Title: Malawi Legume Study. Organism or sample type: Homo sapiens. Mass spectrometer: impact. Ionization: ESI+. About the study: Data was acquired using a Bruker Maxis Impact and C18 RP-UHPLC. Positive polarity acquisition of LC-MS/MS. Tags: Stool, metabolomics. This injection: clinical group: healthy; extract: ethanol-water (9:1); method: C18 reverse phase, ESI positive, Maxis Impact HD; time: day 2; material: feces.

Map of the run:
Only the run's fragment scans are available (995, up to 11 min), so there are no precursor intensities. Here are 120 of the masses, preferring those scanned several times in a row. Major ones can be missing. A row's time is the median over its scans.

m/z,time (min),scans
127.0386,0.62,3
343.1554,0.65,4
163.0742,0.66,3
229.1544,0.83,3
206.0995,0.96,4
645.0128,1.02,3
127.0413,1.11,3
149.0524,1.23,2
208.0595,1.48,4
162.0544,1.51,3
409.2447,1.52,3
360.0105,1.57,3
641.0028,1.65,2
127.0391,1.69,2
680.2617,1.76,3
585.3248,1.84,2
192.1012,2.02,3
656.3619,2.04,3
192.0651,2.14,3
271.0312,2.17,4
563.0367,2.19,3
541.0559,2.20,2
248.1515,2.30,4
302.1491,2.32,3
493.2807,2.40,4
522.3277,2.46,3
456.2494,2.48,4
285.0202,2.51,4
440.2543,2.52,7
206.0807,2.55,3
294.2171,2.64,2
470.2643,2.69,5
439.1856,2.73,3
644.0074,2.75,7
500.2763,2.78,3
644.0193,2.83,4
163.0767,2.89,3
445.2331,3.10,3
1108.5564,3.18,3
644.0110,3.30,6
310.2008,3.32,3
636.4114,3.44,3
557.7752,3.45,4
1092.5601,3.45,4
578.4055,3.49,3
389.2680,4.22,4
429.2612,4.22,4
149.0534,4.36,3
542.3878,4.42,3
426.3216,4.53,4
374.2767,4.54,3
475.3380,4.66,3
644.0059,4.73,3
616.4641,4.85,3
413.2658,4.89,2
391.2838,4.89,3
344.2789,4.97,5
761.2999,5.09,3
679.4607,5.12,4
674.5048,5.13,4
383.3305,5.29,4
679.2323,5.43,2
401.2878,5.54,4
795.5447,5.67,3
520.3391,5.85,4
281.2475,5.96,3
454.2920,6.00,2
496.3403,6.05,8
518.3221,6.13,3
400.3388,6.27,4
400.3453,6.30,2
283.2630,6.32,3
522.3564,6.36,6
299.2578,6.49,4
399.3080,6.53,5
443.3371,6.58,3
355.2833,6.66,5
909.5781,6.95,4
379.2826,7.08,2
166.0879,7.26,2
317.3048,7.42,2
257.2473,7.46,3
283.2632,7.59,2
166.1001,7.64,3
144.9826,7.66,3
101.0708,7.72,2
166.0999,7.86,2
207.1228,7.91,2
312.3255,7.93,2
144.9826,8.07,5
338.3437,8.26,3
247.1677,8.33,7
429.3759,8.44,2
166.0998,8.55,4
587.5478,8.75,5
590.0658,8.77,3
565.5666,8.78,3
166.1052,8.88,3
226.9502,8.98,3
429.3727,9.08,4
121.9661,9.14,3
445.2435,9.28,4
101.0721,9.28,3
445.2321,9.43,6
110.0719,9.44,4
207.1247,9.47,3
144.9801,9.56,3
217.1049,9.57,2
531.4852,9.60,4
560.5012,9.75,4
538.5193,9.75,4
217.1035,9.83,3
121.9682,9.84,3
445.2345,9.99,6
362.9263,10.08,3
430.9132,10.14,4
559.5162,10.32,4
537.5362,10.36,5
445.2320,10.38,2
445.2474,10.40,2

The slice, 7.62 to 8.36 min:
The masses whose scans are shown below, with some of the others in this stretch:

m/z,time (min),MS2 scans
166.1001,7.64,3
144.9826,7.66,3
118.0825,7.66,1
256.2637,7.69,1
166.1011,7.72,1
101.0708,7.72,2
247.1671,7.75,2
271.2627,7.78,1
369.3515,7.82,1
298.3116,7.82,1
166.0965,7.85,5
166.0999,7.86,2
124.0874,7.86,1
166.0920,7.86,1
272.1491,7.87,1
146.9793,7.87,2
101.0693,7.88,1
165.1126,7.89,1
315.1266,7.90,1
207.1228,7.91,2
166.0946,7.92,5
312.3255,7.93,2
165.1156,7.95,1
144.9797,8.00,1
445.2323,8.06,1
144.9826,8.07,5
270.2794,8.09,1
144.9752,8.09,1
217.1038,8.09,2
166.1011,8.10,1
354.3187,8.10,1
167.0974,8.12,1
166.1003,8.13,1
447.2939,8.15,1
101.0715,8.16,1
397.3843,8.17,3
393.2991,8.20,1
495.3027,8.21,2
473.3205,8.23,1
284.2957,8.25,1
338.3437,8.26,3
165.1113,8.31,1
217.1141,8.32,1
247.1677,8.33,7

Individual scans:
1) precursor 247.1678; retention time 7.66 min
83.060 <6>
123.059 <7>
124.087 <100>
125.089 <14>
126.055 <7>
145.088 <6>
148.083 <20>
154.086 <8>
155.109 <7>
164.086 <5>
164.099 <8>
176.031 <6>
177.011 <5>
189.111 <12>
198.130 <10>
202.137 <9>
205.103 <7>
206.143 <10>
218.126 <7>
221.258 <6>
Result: Ion formula probably C12H19N6+. This scan alone may not settle the call. Estimated probability 0.87.
Fragment ions: 83.060 C4H7N2+; 124.087 C6H10N3+

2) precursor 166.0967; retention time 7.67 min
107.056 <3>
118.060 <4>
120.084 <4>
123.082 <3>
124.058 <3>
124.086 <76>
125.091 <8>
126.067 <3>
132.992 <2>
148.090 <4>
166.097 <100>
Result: Ion C8H12N3O+, likely [M+H]+ of C8H11N3O; structure open. This scan alone may not settle the call. Estimated probability 0.70.
Fragment ions: 124.086 C6H10N3+; 126.067 C5H8N3O+; 166.097 precursor

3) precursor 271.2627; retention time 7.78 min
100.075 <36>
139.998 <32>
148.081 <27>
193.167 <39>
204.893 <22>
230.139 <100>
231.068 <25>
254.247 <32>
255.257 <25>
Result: Composition C17H35O2+; not identified further. This scan alone may not settle the call.

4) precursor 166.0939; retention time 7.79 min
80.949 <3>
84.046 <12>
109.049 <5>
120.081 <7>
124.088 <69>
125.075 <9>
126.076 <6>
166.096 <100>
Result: Fragments with one fitting formula: 109.049 C3H9O4+.

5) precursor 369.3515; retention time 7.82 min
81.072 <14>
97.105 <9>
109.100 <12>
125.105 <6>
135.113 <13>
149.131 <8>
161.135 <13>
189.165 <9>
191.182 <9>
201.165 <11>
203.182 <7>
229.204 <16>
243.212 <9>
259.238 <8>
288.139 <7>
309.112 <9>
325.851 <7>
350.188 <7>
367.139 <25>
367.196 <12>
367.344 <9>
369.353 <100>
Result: Composition C27H45+; not identified further. This scan alone may not settle the call.

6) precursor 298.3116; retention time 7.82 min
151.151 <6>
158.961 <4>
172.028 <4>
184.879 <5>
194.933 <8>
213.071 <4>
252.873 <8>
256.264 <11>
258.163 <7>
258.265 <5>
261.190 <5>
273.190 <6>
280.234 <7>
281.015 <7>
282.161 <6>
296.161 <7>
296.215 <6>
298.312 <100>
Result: Ion formula probably C19H40NO+. This scan alone may not settle the call.

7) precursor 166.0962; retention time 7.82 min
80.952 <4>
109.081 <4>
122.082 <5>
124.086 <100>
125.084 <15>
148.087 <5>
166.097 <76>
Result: Ion C8H12N3O+, likely [M+H]+ of C8H11N3O; structure open. Estimated probability 0.86.
Candidates for C8H11N3O [M+H]+, with the chance of each: N-(2,5-dimethylpyrimidin-4-yl)acetamide, CC(=O)Nc1nc(C)ncc1C (in silico): 0.09; CC(=O)Nc1cnc(C)nc1C (in silico): 0.04; CC(=O)Nc1nc(C)cnc1C (in silico): 0.04; none of these: 0.83
Fragment ions: 124.086 C6H10N3+; 148.087 C8H10N3+; 166.097 precursor

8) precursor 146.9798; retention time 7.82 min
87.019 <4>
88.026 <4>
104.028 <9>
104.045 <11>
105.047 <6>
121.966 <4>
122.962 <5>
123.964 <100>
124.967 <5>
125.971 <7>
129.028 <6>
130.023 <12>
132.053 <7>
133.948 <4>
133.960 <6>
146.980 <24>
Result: Likely inorganic or metal-containing ion. Estimated probability 0.80.

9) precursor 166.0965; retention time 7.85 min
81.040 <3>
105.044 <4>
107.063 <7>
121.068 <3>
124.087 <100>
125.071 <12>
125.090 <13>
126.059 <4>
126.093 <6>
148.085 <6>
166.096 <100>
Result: Ion C8H12N3O+, likely [M+H]+ of C8H11N3O; structure open. This scan alone may not settle the call. Estimated probability 0.76.
Candidates for C8H11N3O [M+H]+, with the chance of each: N-(2,5-dimethylpyrimidin-4-yl)acetamide, CC(=O)Nc1nc(C)ncc1C (in silico): 0.07; CC(=O)Nc1cnc(C)nc1C (in silico): 0.03; CC(=O)Nc1nc(C)cnc1C (in silico): 0.03; none of these: 0.87
Fragment ions: 105.044 C6H5N2+; 124.087 C6H10N3+; 125.071 C6H9N2O+; 166.096 precursor

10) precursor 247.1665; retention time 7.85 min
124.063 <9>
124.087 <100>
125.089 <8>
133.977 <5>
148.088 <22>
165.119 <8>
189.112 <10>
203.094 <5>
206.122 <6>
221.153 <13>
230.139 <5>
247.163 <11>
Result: Ion formula probably C12H19N6+. Estimated probability 0.74.
Fragment ions: 124.087 C6H10N3+; 148.088 C8H10N3+; 189.112 C10H13N4+; 230.139 C12H16N5+

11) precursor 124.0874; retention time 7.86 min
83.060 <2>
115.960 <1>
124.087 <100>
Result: Ion formula probably C6H10N3+. Estimated probability 0.51.
Fragment ions: 83.060 C4H7N2+; 124.087 precursor

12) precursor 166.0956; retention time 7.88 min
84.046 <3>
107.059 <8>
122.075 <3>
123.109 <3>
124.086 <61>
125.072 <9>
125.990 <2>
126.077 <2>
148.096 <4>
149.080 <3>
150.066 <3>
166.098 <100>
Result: Precursor loses C2H2O to 124.086.

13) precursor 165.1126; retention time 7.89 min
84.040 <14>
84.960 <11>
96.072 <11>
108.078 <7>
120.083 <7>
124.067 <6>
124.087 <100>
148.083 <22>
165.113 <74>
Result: Candidate ion formulas, none certain: C8H13N4+ 0.45.

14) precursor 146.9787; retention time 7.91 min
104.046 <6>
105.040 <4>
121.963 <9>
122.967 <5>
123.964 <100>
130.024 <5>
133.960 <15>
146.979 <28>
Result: Likely inorganic or metal-containing ion. Estimated probability 0.80.

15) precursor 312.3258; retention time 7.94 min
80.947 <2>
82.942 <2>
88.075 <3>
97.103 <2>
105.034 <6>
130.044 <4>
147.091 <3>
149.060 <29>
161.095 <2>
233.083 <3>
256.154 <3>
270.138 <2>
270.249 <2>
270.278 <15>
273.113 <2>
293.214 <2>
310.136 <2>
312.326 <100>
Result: Ion formula probably C20H42NO+. This scan alone may not settle the call.

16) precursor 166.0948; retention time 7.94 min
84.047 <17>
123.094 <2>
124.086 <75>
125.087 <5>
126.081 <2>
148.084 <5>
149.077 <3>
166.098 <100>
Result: Ion formula probably C10H13O2+. What was isolated is the M+1 isotope of that ion.

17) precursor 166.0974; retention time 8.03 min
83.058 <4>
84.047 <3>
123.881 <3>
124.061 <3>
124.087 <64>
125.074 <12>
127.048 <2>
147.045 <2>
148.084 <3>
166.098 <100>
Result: Ion C8H12N3O+, likely [M+H]+ of C8H11N3O; structure open. This scan alone may not settle the call. Estimated probability 0.71.
Fragment ions: 124.087 C6H10N3+; 166.098 precursor

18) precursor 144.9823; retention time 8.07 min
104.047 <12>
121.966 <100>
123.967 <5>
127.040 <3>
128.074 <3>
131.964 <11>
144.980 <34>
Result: Likely inorganic or metal-containing ion. Estimated probability 0.80.

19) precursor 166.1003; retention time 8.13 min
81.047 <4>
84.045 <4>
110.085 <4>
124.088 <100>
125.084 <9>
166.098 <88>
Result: Ion C8H12N3O+, likely [M+H]+ of C8H11N3O; structure open. Estimated probability 0.82.
Candidates for C8H11N3O [M+H]+, with the chance of each: CC(=O)Nc1ccc(C)c(N)n1 (in silico): 0.08; N-(2,4-diaminophenyl)acetamide, CC(=O)Nc1ccc(N)cc1N: 0.08; CC(=O)Nc1nc(N)ccc1C (in silico): 0.04; CC(=O)Nc1cc(C)cc(N)n1 (in silico): 0.04; none of these: 0.76
Fragment ions: 84.045 C4H6NO+; 124.088 C6H10N3+; 166.098 precursor

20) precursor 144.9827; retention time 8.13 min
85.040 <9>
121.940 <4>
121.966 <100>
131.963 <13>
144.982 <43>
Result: Likely inorganic or metal-containing ion. Estimated probability 0.80.

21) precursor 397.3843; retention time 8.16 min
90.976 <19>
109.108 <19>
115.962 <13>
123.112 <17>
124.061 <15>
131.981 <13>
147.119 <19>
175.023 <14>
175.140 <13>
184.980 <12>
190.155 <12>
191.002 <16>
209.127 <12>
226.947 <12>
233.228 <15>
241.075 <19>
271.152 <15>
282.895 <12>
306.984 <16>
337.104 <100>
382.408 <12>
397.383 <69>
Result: Ion formula probably C29H49+. This scan alone may not settle the call. Some main peaks are unassigned, so the spectrum may be mixed.

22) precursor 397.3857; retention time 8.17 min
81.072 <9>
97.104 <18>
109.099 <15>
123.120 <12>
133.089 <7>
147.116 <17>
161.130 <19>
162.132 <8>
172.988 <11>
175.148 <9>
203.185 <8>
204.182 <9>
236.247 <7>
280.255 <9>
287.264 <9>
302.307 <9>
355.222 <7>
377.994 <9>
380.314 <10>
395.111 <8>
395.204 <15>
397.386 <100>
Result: Ion formula probably C29H49+. This scan alone may not settle the call.

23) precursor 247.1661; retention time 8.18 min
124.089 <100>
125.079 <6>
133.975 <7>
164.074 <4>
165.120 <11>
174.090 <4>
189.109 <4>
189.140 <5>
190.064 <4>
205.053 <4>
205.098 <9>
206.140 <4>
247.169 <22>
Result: Composition C12H19N6+; not identified further. This scan alone may not settle the call. Some main peaks are unassigned, so the spectrum may be mixed.

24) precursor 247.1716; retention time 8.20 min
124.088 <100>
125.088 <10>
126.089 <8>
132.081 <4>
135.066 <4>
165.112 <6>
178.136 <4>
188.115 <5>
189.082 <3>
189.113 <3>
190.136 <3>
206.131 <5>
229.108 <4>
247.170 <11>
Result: Ion formula probably C16H23O2+. Estimated probability 0.54.

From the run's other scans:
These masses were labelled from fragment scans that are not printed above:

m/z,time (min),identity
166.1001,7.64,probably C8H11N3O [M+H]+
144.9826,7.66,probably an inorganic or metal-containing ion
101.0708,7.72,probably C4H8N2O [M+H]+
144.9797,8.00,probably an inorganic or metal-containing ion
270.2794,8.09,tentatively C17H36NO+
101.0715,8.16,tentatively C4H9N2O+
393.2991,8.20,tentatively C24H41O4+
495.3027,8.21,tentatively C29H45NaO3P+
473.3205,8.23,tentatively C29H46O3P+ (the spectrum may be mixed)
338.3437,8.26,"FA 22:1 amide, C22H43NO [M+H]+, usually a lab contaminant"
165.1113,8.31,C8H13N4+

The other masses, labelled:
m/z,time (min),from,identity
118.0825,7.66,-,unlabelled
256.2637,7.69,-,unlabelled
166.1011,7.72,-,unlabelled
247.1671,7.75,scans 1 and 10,tentatively C12H19N6+
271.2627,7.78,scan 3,probably C17H35O2+
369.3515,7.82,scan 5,probably C27H45+
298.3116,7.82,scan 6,tentatively C19H40NO+
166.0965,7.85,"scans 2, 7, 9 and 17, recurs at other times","probably C8H11N3O [M+H]+ (perhaps background, or a peak's tail)"
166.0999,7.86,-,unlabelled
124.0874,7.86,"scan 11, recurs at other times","tentatively C6H10N3+ (perhaps background, or a peak's tail)"
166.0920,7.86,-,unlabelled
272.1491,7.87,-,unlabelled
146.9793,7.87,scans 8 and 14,probably an inorganic or metal-containing ion
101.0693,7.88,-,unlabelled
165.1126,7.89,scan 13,unlabelled
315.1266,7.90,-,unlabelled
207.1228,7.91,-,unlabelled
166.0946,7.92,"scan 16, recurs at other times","perhaps an isotope peak of C10H13O2+ (perhaps background, or a peak's tail)"
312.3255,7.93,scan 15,tentatively C20H42NO+
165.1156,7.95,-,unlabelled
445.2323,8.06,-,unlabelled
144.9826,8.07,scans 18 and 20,probably an inorganic or metal-containing ion
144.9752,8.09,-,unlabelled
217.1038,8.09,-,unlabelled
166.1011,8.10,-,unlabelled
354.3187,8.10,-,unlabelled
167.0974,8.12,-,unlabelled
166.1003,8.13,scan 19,probably C8H11N3O [M+H]+
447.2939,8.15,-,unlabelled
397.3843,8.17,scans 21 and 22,tentatively C29H49+ (the spectrum may be mixed)
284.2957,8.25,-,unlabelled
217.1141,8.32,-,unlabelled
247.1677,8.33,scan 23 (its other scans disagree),probably C12H19N6+ (the spectrum may be mixed)